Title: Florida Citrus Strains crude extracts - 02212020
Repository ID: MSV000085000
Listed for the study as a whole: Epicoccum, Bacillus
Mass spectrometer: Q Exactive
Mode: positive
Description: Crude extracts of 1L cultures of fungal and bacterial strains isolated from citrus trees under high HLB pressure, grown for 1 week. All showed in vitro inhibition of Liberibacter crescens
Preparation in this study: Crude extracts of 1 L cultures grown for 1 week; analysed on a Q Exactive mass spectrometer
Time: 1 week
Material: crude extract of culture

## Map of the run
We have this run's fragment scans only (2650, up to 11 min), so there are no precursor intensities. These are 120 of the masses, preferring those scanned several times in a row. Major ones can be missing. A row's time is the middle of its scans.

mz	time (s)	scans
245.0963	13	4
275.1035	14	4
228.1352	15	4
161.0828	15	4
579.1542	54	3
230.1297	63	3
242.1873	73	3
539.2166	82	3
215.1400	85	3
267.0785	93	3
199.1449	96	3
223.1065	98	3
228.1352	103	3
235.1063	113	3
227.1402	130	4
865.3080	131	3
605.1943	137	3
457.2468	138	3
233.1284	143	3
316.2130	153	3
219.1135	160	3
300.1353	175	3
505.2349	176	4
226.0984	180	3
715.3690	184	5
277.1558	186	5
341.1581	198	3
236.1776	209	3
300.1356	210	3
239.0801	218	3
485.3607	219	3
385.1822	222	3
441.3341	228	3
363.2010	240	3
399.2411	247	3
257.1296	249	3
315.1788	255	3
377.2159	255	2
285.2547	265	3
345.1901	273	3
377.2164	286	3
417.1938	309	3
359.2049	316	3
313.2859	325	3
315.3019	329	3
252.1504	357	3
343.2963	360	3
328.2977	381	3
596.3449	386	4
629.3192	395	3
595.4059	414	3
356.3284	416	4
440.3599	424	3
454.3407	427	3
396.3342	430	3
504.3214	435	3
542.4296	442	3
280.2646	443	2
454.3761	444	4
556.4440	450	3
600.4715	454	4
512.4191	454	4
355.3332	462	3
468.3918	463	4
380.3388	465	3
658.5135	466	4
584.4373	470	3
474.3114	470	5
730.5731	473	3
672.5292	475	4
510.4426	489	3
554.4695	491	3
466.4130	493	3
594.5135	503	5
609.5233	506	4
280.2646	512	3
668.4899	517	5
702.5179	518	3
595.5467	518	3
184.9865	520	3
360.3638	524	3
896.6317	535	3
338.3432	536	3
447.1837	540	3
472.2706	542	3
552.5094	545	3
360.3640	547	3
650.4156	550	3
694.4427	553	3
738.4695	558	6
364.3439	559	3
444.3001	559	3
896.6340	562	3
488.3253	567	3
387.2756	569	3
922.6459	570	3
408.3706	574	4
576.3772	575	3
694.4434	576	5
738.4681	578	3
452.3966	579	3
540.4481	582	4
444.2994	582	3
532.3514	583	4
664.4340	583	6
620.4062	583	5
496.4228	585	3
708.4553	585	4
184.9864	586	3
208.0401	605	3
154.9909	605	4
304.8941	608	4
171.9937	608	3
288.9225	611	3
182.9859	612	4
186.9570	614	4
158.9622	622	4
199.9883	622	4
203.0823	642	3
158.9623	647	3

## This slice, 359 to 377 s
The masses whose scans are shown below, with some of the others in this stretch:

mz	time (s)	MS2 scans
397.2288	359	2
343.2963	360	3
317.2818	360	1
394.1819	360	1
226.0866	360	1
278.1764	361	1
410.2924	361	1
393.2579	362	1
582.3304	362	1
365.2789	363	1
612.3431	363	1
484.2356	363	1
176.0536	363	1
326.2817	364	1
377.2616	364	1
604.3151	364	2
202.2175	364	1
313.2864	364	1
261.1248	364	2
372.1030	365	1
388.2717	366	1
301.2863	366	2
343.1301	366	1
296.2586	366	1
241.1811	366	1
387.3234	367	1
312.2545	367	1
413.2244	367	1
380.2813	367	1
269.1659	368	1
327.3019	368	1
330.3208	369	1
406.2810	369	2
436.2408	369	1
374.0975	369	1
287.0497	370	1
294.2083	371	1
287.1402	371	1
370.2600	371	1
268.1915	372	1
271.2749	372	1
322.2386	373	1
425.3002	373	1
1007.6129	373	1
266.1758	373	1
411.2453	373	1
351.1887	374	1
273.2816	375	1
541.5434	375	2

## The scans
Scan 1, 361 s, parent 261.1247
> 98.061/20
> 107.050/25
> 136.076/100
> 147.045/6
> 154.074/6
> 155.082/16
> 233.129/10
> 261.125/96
cyclo(tyrosyl-prolyl), C14H16N2O3, [M+H]+, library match (level 2). SMILES O=C1NC(Cc2ccc(O)cc2)C(=O)N2CCCC12.
Peak formulas, by exact mass:
- 261.125 = C14H17N2O3+ precursor
- 233.129 = C13H17N2O2+ (CO lost)
- 155.082 = C7H11N2O2+ from *C1NC(=O)C2CCCN2C1=O
- 147.045 = C9H7O2+
- 136.076 = C8H10NO+ tyrosine immonium
- 107.050 = C7H7O+ hydroxybenzyl
- 98.061 = C5H8NO+

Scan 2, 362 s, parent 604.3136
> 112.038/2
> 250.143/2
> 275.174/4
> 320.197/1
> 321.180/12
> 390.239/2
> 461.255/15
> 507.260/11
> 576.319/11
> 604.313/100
Ion C31H43N5NaO6+, likely [M+Na]+ of C31H43N5O6; structure open.
Peak formulas, by exact mass:
- 604.313 = C31H43N5NaO6+ precursor
- 576.319 = C30H43N5NaO5+ (CO lost)
- 507.260 = C26H36N4NaO5+ (C5H7NO lost)
- 461.255 = C25H34N4NaO3+
- 390.239 = C19H33N3NaO4+
- 320.197 = C15H27N3NaO3+
- 275.174 = C14H24N2NaO2+
- 250.143 = C12H21NNaO3+
- 112.038 = C3H7NNaO2+

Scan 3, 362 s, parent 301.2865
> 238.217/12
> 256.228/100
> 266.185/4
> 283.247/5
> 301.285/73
Losses from the precursor: C2H7N to 256.228. Formula candidates: C17H37N2O2+, score 0.82. If right, neutral C17H36N2O2, [M+H]+. Assuming C17H37N2O2+: peaks explained: 256.228 C15H30NO2+, 238.217 C15H28NO+. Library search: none.

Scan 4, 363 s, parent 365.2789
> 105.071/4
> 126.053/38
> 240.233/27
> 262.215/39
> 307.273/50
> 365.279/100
[M+Na]+ of C19H38N2O3: Lauramidopropyl betaine, CCCCCCCCCCCC(=O)NCCC[N+](C)(C)CC(=O)[O-], or an isomer much like it.
Peak formulas, by exact mass:
- 365.279 = C19H38N2NaO3+ precursor
- 307.273 = C17H36N2NaO+ (C2H2O2 lost)
- 262.215 = C15H29NNaO+
- 240.233 = C15H30NO+
- 126.053 = C4H9NNaO2+
- 105.071 = C8H9+

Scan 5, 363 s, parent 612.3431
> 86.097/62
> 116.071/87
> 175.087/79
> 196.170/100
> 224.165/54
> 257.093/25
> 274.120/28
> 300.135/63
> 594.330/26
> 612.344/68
Tentative composition C32H46N5O7+. A better scan would help confirm this.
Peak formulas, by exact mass:
- 612.344 = C32H46N5O7+ precursor
- 594.330 = C32H44N5O6+ (H2O lost)
- 300.135 = C16H18N3O3+
- 274.120 = C14H16N3O3+
- 257.093 = C14H13N2O3+
- 224.165 = C13H22NO2+
- 196.170 = C12H22NO+
- 175.087 = C10H11N2O+
- 116.071 = C5H10NO2+
- 86.097 = C5H12N+

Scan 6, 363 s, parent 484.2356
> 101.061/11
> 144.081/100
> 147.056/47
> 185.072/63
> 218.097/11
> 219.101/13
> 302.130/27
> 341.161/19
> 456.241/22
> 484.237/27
Losses from the precursor: CO to 456.241. Fragments with one fitting formula: 144.081 C10H10N+, 101.061 C5H9O2+. No formula scored well. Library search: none.

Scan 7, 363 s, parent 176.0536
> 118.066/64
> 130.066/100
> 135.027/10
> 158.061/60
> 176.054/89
Fragments with one fitting formula: 130.066 C9H8N+, 118.066 C8H8N+. No formula scored well. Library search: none.

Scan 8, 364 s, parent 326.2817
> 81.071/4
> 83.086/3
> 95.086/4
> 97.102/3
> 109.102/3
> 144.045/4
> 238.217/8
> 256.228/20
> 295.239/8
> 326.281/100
Losses from the precursor: CH5N to 295.239. Formula candidates: C18H36N3O2+, score 0.53. Assuming C18H36N3O2+: fragment formulas: 295.239 C17H31N2O2+, 256.228 C15H30NO2+, 238.217 C15H28NO+, 109.102 C8H13+, 97.102 C7H13+, 95.086 C7H11+, 83.086 C6H11+, 81.071 C6H9+. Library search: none.

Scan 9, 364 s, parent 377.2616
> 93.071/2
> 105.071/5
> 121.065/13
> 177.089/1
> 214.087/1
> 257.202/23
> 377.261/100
Fragments with one fitting formula: 121.065 C8H9O+, 105.071 C8H9+, 93.071 C7H9+. Formula candidates: C25H33N2O+, score 0.34. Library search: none.

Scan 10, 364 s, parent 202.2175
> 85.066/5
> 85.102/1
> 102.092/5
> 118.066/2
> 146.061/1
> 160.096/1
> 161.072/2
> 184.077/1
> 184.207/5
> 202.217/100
Ion formula C12H28NO+; adduct and structure open.
Peak formulas, by exact mass:
- 202.217 = C12H28NO+ precursor
- 184.207 = C12H26N+ (H2O lost)
- 102.092 = C5H12NO+
- 85.102 = C6H13+
- 85.066 = C5H9O+
Candidates for C12H27NO [M+H]+, with the chance of each:
- 12-aminododecan-1-ol, NCCCCCCCCCCCCO (0.08)
- 1-aminododecan-2-ol, CCCCCCCCCCC(O)CN (0.04)
- not listed (0.88)

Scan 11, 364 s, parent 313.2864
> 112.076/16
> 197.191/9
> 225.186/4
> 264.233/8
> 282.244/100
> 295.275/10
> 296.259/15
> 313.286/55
Ion C18H37N2O2+, likely [M+H]+ of C18H36N2O2; structure open.
Peak formulas, by exact mass:
- 313.286 = C18H37N2O2+ precursor
- 296.259 = C18H34NO2+ (NH3 lost)
- 295.275 = C18H35N2O+ (H2O lost)
- 282.244 = C17H32NO2+ (CH5N lost)
- 264.233 = C17H30NO+
- 225.186 = C14H25O2+ (C4H12N2 lost)
- 197.191 = C13H25O+
- 112.076 = C6H10NO+

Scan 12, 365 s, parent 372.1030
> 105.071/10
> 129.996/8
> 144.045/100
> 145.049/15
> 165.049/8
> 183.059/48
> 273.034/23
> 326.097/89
Ion C18H18N3O4S+, likely [M+H]+ of C18H17N3O4S; structure open. Likely class: Indoles and derivatives.
Peak formulas, by exact mass:
- 326.097 = C17H16N3O2S+ (CH2O2 lost)
- 273.034 = C13H9N2O3S+ (C5H9NO lost)
- 183.059 = C8H11N2OS+
- 165.049 = C8H9N2S+
- 144.045 = C9H6NO+
- 129.996 = C4H4NO2S+
- 105.071 = C8H9+
Candidates for C18H17N3O4S [M+H]+, with the chance of each:
- CC(C)C(NC(=O)c1csc(C(=O)c2c[nH]c3ccccc23)n1)C(=O)O (in silico) (0.23)
- not listed (0.77)

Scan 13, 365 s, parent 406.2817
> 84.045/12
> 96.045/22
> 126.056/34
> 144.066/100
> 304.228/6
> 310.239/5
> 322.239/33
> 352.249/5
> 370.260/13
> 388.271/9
Ion C20H40NO7+, likely [M+H]+ of C20H39NO7; structure open.
Peak formulas, by exact mass:
- 388.271 = C20H38NO6+ (H2O lost)
- 370.260 = C20H36NO5+ (2 H2O lost)
- 352.249 = C20H34NO4+ (3 H2O lost)
- 322.239 = C19H32NO3+
- 310.239 = C18H32NO3+
- 304.228 = C19H30NO2+
- 144.066 = C6H10NO3+
- 126.056 = C6H8NO2+
- 96.045 = C5H6NO+
- 84.045 = C4H6NO+
Candidates for C20H39NO7 [M+H]+, with the chance of each:
- CCCCCCCCCCCC(O)CC(=O)NC(C=O)C(O)C(O)C(O)CO (0.15)
- CCCCCCCCCCCC(O)CC(=O)NC1C(O)OC(CO)C(O)C1O (in silico) (0.06)
- CCCCCCCCCCCCC(O)C(=O)NC(C=O)C(O)C(O)C(O)CO (0.04)
- not listed (0.75)

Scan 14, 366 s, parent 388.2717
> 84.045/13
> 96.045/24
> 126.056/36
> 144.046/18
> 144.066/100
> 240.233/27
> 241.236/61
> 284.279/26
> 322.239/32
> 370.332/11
Elutes with scan 13, and the two masses fit one molecule, C20H39NO7, as [M+H]+ there and [M+H-H2O]+ here. So this ion is probably C20H38NO6+.
Peak formulas, by exact mass:
- 322.239 = C19H32NO3+
- 240.233 = C15H30NO+
- 144.066 = C6H10NO3+
- 144.046 = C9H6NO+
- 126.056 = C6H8NO2+
- 96.045 = C5H6NO+
- 84.045 = C4H6NO+

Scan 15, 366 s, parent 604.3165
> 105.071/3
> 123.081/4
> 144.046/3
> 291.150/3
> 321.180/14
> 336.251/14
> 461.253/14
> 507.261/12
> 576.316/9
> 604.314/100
Fragments with one fitting formula: 123.081 C8H11O+, 105.071 C8H9+. No formula scored well. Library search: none.

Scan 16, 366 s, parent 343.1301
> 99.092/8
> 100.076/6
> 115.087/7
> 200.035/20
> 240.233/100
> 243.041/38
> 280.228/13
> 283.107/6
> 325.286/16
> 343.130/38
Fragments with one fitting formula: 115.087 C5H11N2O+, 100.076 C5H10NO+, 99.092 C5H11N2+. No formula scored well. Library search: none.

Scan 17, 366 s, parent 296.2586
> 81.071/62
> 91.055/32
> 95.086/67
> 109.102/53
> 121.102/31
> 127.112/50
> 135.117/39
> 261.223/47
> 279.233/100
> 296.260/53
Ion formula C18H34NO2+; adduct and structure open.
Peak formulas, by exact mass:
- 296.260 = C18H34NO2+ precursor
- 279.233 = C18H31O2+ (NH3 lost)
- 261.223 = C18H29O+ (H2O + NH3 lost)
- 135.117 = C10H15+
- 127.112 = C8H15O+
- 121.102 = C9H13+
- 109.102 = C8H13+
- 95.086 = C7H11+
- 91.055 = C7H7+
- 81.071 = C6H9+

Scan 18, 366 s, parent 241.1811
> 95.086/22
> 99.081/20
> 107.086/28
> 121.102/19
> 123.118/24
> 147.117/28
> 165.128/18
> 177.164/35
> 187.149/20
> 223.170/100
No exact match. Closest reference: FA 18:2;O ([M+H]+ 297.2424), shifted by -56.0626 (-C4H8). That gives C14H24O3 ([M+H]+). Probably C4H8 fewer (shorter chain); the site is not known. The scaffold is a hypothesis.
Peak formulas, by exact mass:
- 223.170 = C14H23O2+ (H2O lost)
- 187.149 = C14H19+ (3 H2O lost)
- 177.164 = C13H21+ (CH2O2 + H2O lost)
- 165.128 = C11H17O+ (C3H8O2 lost)
- 147.117 = C11H15+
- 123.118 = C9H15+
- 121.102 = C9H13+
- 107.086 = C8H11+
- 99.081 = C6H11O+
- 95.086 = C7H11+

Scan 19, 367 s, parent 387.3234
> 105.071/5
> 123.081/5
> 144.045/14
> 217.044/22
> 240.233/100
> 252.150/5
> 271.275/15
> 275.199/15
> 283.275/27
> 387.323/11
Tentative composition C21H43N2O4+.
Peak formulas, by exact mass:
- 387.323 = C21H43N2O4+ precursor
- 283.275 = C17H35N2O+
- 275.199 = C13H27N2O4+
- 271.275 = C16H35N2O+
- 240.233 = C15H30NO+
- 123.081 = C8H11O+
- 105.071 = C8H9+

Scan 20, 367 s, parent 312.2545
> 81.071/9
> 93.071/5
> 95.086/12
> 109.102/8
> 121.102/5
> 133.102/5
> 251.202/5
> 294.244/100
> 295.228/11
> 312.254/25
Ion formula C18H34NO3+; adduct and structure open.
Peak formulas, by exact mass:
- 312.254 = C18H34NO3+ precursor
- 295.228 = C18H31O3+ (NH3 lost)
- 294.244 = C18H32NO2+ (H2O lost)
- 251.202 = C16H27O2+ (C2H7NO lost)
- 133.102 = C10H13+
- 121.102 = C9H13+
- 109.102 = C8H13+
- 95.086 = C7H11+
- 93.071 = C7H9+
- 81.071 = C6H9+

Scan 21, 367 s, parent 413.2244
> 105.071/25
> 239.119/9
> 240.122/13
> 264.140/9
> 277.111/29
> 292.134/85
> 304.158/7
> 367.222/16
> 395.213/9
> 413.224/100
Ion C27H29N2O2+, likely [M+H]+ of C27H28N2O2; structure open.
Peak formulas, by exact mass:
- 413.224 = C27H29N2O2+ precursor
- 395.213 = C27H27N2O+ (H2O lost)
- 292.134 = C19H18NO2+
- 277.111 = C18H15NO2+•
- 264.140 = C18H18NO+
- 239.119 = C15H15N2O+
- 105.071 = C8H9+

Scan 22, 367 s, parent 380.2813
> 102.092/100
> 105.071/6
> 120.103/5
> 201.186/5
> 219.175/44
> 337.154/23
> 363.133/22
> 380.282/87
Ion formula C22H38NO4+; adduct and structure open.
Peak formulas, by exact mass:
- 380.282 = C22H38NO4+ precursor
- 219.175 = C15H23O+
- 201.186 = C12H25O2+
- 120.103 = C5H14NO2+
- 105.071 = C8H9+
- 102.092 = C5H12NO+

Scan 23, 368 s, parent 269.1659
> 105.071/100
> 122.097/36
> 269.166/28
Tentatively 1,3-Diphenethylurea, O=C(NCCc1ccccc1)NCCc1ccccc1 (C17H20N2O, [M+H]+).
Peak formulas, by exact mass:
- 269.166 = C17H21N2O+ precursor
- 122.097 = C8H12N+
- 105.071 = C8H9+
Candidates for C17H20N2O [M+H]+, with the chance of each:
- 1,3-Diphenethylurea, O=C(NCCc1ccccc1)NCCc1ccccc1 (0.55)
- not listed (0.45)

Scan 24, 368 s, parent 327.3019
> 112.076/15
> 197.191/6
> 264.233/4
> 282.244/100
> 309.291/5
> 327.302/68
Ion formula C19H39N2O2+; adduct and structure open.
Peak formulas, by exact mass:
- 327.302 = C19H39N2O2+ precursor
- 309.291 = C19H37N2O+ (H2O lost)
- 282.244 = C17H32NO2+ (C2H7N lost)
- 264.233 = C17H30NO+
- 197.191 = C13H25O+
- 112.076 = C6H10NO+

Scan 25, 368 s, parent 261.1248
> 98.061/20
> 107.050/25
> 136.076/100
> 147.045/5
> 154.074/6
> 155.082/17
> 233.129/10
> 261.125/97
Tentative: cyclo(tyrosyl-prolyl) (C14H16N2O3, [M+H]+), O=C1NC(Cc2ccc(O)cc2)C(=O)N2CCCC12, or a close isomer.
Peak formulas, by exact mass:
- 261.125 = C14H17N2O3+ precursor
- 233.129 = C13H17N2O2+ (CO lost)
- 155.082 = C7H11N2O2+
- 147.045 = C9H7O2+
- 136.076 = C8H10NO+
- 107.050 = C7H7O+
- 98.061 = C5H8NO+

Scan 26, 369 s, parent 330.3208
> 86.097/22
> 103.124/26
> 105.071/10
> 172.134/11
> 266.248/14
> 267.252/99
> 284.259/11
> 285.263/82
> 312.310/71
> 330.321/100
Losses from the precursor: H2O to 312.310, C2H7N to 285.263. Fragments with one fitting formula: 105.071 C8H9+, 103.124 C5H15N2+, 86.097 C5H12N+. No formula scored well. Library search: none.

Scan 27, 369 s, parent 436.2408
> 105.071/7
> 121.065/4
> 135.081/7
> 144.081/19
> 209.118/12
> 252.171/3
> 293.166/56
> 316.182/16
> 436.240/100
Fragments with one fitting formula: 144.081 C10H10N+, 135.081 C9H11O+, 121.065 C8H9O+, 105.071 C8H9+. No formula scored well. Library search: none.

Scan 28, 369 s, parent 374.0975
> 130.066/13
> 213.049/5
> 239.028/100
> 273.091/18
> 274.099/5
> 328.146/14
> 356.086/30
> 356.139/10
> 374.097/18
Tentative composition C21H16N3O2S+.
Peak formulas, by exact mass:
- 374.097 = C21H16N3O2S+ precursor
- 356.086 = C21H14N3OS+ (H2O lost)
- 274.099 = C17H12N3O+ (C4H4OS lost)
- 273.091 = C17H11N3O+•
- 239.028 = C13H7N2OS+
- 213.049 = C12H9N2S+
- 130.066 = C9H8N+

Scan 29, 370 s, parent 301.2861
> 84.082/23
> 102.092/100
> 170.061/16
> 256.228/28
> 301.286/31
Ion formula C17H37N2O2+; adduct and structure open.
Peak formulas, by exact mass:
- 301.286 = C17H37N2O2+ precursor
- 256.228 = C15H30NO2+ (C2H7N lost)
- 102.092 = C5H12NO+
- 84.082 = C5H10N+

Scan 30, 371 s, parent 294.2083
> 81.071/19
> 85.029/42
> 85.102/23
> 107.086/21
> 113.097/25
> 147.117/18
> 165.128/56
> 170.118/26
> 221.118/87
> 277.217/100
Fragments with one fitting formula: 165.128 C11H17O+, 147.117 C11H15+, 113.097 C7H13O+, 107.086 C8H11+, 85.102 C6H13+, 85.029 C4H5O2+, 81.071 C6H9+. No formula scored well. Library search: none.

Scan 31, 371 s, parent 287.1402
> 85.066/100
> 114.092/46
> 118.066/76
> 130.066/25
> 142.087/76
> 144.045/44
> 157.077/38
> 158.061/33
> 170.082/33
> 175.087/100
Ion C16H19N2O3+, likely [M+H]+ of C16H18N2O3; structure open. Likely class: Indoles and derivatives.
Peak formulas, by exact mass:
- 175.087 = C10H11N2O+
- 170.082 = C8H12NO3+
- 158.061 = C10H8NO+
- 157.077 = C10H9N2+
- 144.045 = C9H6NO+
- 142.087 = C7H12NO2+
- 130.066 = C9H8N+
- 118.066 = C8H8N+
- 114.092 = C6H12NO+
- 85.066 = C5H9O+

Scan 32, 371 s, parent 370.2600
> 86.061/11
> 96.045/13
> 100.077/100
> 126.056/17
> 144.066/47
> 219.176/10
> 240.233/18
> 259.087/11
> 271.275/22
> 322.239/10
Appears at about the same time as scan 13, and together they fit one molecule, C20H39NO7, as [M+H]+ there and [M+H-2H2O]+ here. That would make the ion C20H36NO5+.
Peak formulas, by exact mass:
- 322.239 = C19H32NO3+ (CH4O2 lost)
- 240.233 = C15H30NO+
- 219.176 = C15H23O+
- 144.066 = C6H10NO3+
- 126.056 = C6H8NO2+
- 100.077 = C5H10NO+
- 96.045 = C5H6NO+
- 86.061 = C4H8NO+

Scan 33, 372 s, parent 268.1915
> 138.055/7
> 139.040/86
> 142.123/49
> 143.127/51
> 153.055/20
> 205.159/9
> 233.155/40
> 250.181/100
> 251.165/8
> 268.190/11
Ion formula C15H26NO3+; adduct and structure open.
Peak formulas, by exact mass:
- 268.190 = C15H26NO3+ precursor
- 251.165 = C15H23O3+ (NH3 lost)
- 250.181 = C15H24NO2+ (H2O lost)
- 233.155 = C15H21O2+ (H2O + NH3 lost)
- 205.159 = C14H21O+ (CH5NO2 lost)
- 153.055 = C8H9O3+
- 139.040 = C7H7O3+

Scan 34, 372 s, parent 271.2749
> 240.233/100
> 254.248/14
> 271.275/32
Ion formula C16H35N2O+; adduct and structure open.
Peak formulas, by exact mass:
- 271.275 = C16H35N2O+ precursor
- 254.248 = C16H32NO+ (NH3 lost)
- 240.233 = C15H30NO+ (CH5N lost)

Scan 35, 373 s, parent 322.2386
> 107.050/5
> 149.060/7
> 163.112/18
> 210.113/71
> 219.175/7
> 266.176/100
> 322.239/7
Ion formula C19H32NO3+; adduct and structure open.
Peak formulas, by exact mass:
- 322.239 = C19H32NO3+ precursor
- 266.176 = C15H24NO3+ (C4H8 lost)
- 219.175 = C15H23O+
- 210.113 = C11H16NO3+
- 163.112 = C11H15O+
- 149.060 = C9H9O2+
- 107.050 = C7H7O+

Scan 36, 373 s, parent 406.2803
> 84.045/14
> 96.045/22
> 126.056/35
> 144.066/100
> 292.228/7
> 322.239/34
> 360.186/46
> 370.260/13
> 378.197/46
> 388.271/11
Ion C20H40NO7+, likely [M+H]+ of C20H39NO7; structure open.
Peak formulas, by exact mass:
- 388.271 = C20H38NO6+ (H2O lost)
- 370.260 = C20H36NO5+ (2 H2O lost)
- 322.239 = C19H32NO3+
- 292.228 = C18H30NO2+
- 144.066 = C6H10NO3+
- 126.056 = C6H8NO2+
- 96.045 = C5H6NO+
- 84.045 = C4H6NO+
Candidates for C20H39NO7 [M+H]+, with the chance of each:
- CCCCCCCCCCCC(O)CC(=O)NC(C=O)C(O)C(O)C(O)CO (0.15)
- CCCCCCCCCCCC(O)CC(=O)NC1C(O)OC(CO)C(O)C1O (in silico) (0.06)
- CCCCCCCCCCCCC(O)C(=O)NC(C=O)C(O)C(O)C(O)CO (0.04)
- not listed (0.75)

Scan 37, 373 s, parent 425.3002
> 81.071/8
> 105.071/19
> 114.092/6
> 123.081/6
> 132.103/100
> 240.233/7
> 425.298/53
Fragments with one fitting formula: 132.103 C6H14NO2+, 123.081 C8H11O+, 114.092 C6H12NO+, 105.071 C8H9+, 81.071 C6H9+. No formula scored well. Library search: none.

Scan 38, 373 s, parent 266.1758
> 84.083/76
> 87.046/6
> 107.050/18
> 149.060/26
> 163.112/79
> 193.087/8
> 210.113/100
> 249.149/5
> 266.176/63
Ion C15H24NO3+, likely [M+H]+ of C15H23NO3; structure open.
Peak formulas, by exact mass:
- 266.176 = C15H24NO3+ precursor
- 210.113 = C11H16NO3+ (C4H8 lost)
- 193.087 = C11H13O3+ (C4H11N lost)
- 163.112 = C11H15O+
- 149.060 = C9H9O2+
- 107.050 = C7H7O+

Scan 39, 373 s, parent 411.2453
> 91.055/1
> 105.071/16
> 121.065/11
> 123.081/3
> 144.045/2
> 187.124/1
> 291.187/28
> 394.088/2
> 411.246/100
Ion C28H31N2O+, likely [M+H]+ of C28H30N2O; structure open.
Peak formulas, by exact mass:
- 411.246 = C28H31N2O+ precursor
- 291.187 = C20H23N2+
- 187.124 = C12H15N2+
- 144.045 = C9H6NO+
- 123.081 = C8H11O+
- 121.065 = C8H9O+
- 105.071 = C8H9+
- 91.055 = C7H7+

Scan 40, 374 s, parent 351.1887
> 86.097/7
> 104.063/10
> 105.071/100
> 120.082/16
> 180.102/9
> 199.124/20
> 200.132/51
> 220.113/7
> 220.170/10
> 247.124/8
Fragments with one fitting formula: 120.082 C8H10N+, 105.071 C8H9+, 86.097 C5H12N+. No formula scored well. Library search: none.

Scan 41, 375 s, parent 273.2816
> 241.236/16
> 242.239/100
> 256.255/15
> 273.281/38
Losses from the precursor: NH3 to 256.255, CH5N to 242.239. No formula scored well. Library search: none.

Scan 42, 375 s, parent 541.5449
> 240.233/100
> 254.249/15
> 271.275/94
Tentative composition C32H69N4O2+. Another ion of the same compound would help confirm this.
Peak formulas, by exact mass:
- 271.275 = C16H35N2O+
- 254.249 = C16H32NO+
- 240.233 = C15H30NO+

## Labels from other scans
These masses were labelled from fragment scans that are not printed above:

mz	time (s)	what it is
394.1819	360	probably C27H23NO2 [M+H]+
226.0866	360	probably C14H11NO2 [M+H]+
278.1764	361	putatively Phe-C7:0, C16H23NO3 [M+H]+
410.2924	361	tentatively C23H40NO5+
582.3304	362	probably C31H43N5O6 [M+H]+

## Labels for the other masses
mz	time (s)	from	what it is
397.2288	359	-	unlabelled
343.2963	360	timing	probably [M+H]+ of the molecule that gives 365.2789 (Lauramidopropyl betaine or an isomer), usually a lab contaminant
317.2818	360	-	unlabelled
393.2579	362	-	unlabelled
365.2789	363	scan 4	Lauramidopropyl betaine or an isomer, C19H38N2O3 [M+Na]+, usually a lab contaminant
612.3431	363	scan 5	tentatively C32H46N5O7+
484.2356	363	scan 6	unlabelled
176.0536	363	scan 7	unlabelled
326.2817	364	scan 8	unlabelled
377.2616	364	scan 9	unlabelled
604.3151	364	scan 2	probably C31H43N5O6 [M+Na]+
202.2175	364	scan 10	C12H28NO+
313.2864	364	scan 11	probably C18H36N2O2 [M+H]+
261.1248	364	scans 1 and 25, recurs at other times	putatively cyclo(tyrosyl-prolyl), C14H16N2O3 [M+H]+ (perhaps background, or a peak's tail)
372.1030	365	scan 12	probably C18H17N3O4S [M+H]+
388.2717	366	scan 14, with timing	probably [M+H-H2O]+ of the molecule that gives 406.2810 (C20H39NO7)
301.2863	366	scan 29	C17H37N2O2+
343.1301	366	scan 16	unlabelled
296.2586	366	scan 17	C18H34NO2+
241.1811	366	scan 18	probably C14H24O3 [M+H]+
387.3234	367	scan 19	tentatively C21H43N2O4+
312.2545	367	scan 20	C18H34NO3+
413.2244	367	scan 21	probably C27H28N2O2 [M+H]+
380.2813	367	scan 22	C22H38NO4+
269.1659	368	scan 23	tentatively 1,3-Diphenethylurea, C17H20N2O [M+H]+
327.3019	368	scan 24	C19H39N2O2+
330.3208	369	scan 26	unlabelled
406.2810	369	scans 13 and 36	probably C20H39NO7 [M+H]+
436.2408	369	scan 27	unlabelled
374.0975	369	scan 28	tentatively C21H16N3O2S+
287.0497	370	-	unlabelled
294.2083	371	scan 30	unlabelled
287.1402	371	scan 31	probably C16H18N2O3 [M+H]+
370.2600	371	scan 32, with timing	probably [M+H-2H2O]+ of the molecule that gives 406.2810 (C20H39NO7)
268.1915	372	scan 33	C15H26NO3+
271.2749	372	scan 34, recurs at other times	C16H35N2O+ (perhaps background, or a peak's tail)
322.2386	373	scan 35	C19H32NO3+
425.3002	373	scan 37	unlabelled
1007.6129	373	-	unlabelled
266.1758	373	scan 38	probably C15H23NO3 [M+H]+
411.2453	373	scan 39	probably C28H30N2O [M+H]+
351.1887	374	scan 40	unlabelled
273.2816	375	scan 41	unlabelled
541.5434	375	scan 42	tentatively C32H69N4O2+

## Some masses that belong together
- At 363 s, 2 masses probably come from one molecule, Lauramidopropyl betaine or an isomer (C19H38N2O3), usually a lab contaminant: 365.2789 [M+Na]+ and 343.2963 [M+H]+.
- At 369 s, 3 masses probably come from one molecule, C20H39NO7: 406.2810 [M+H]+, 388.2717 [M+H-H2O]+ and 370.2600 [M+H-2H2O]+.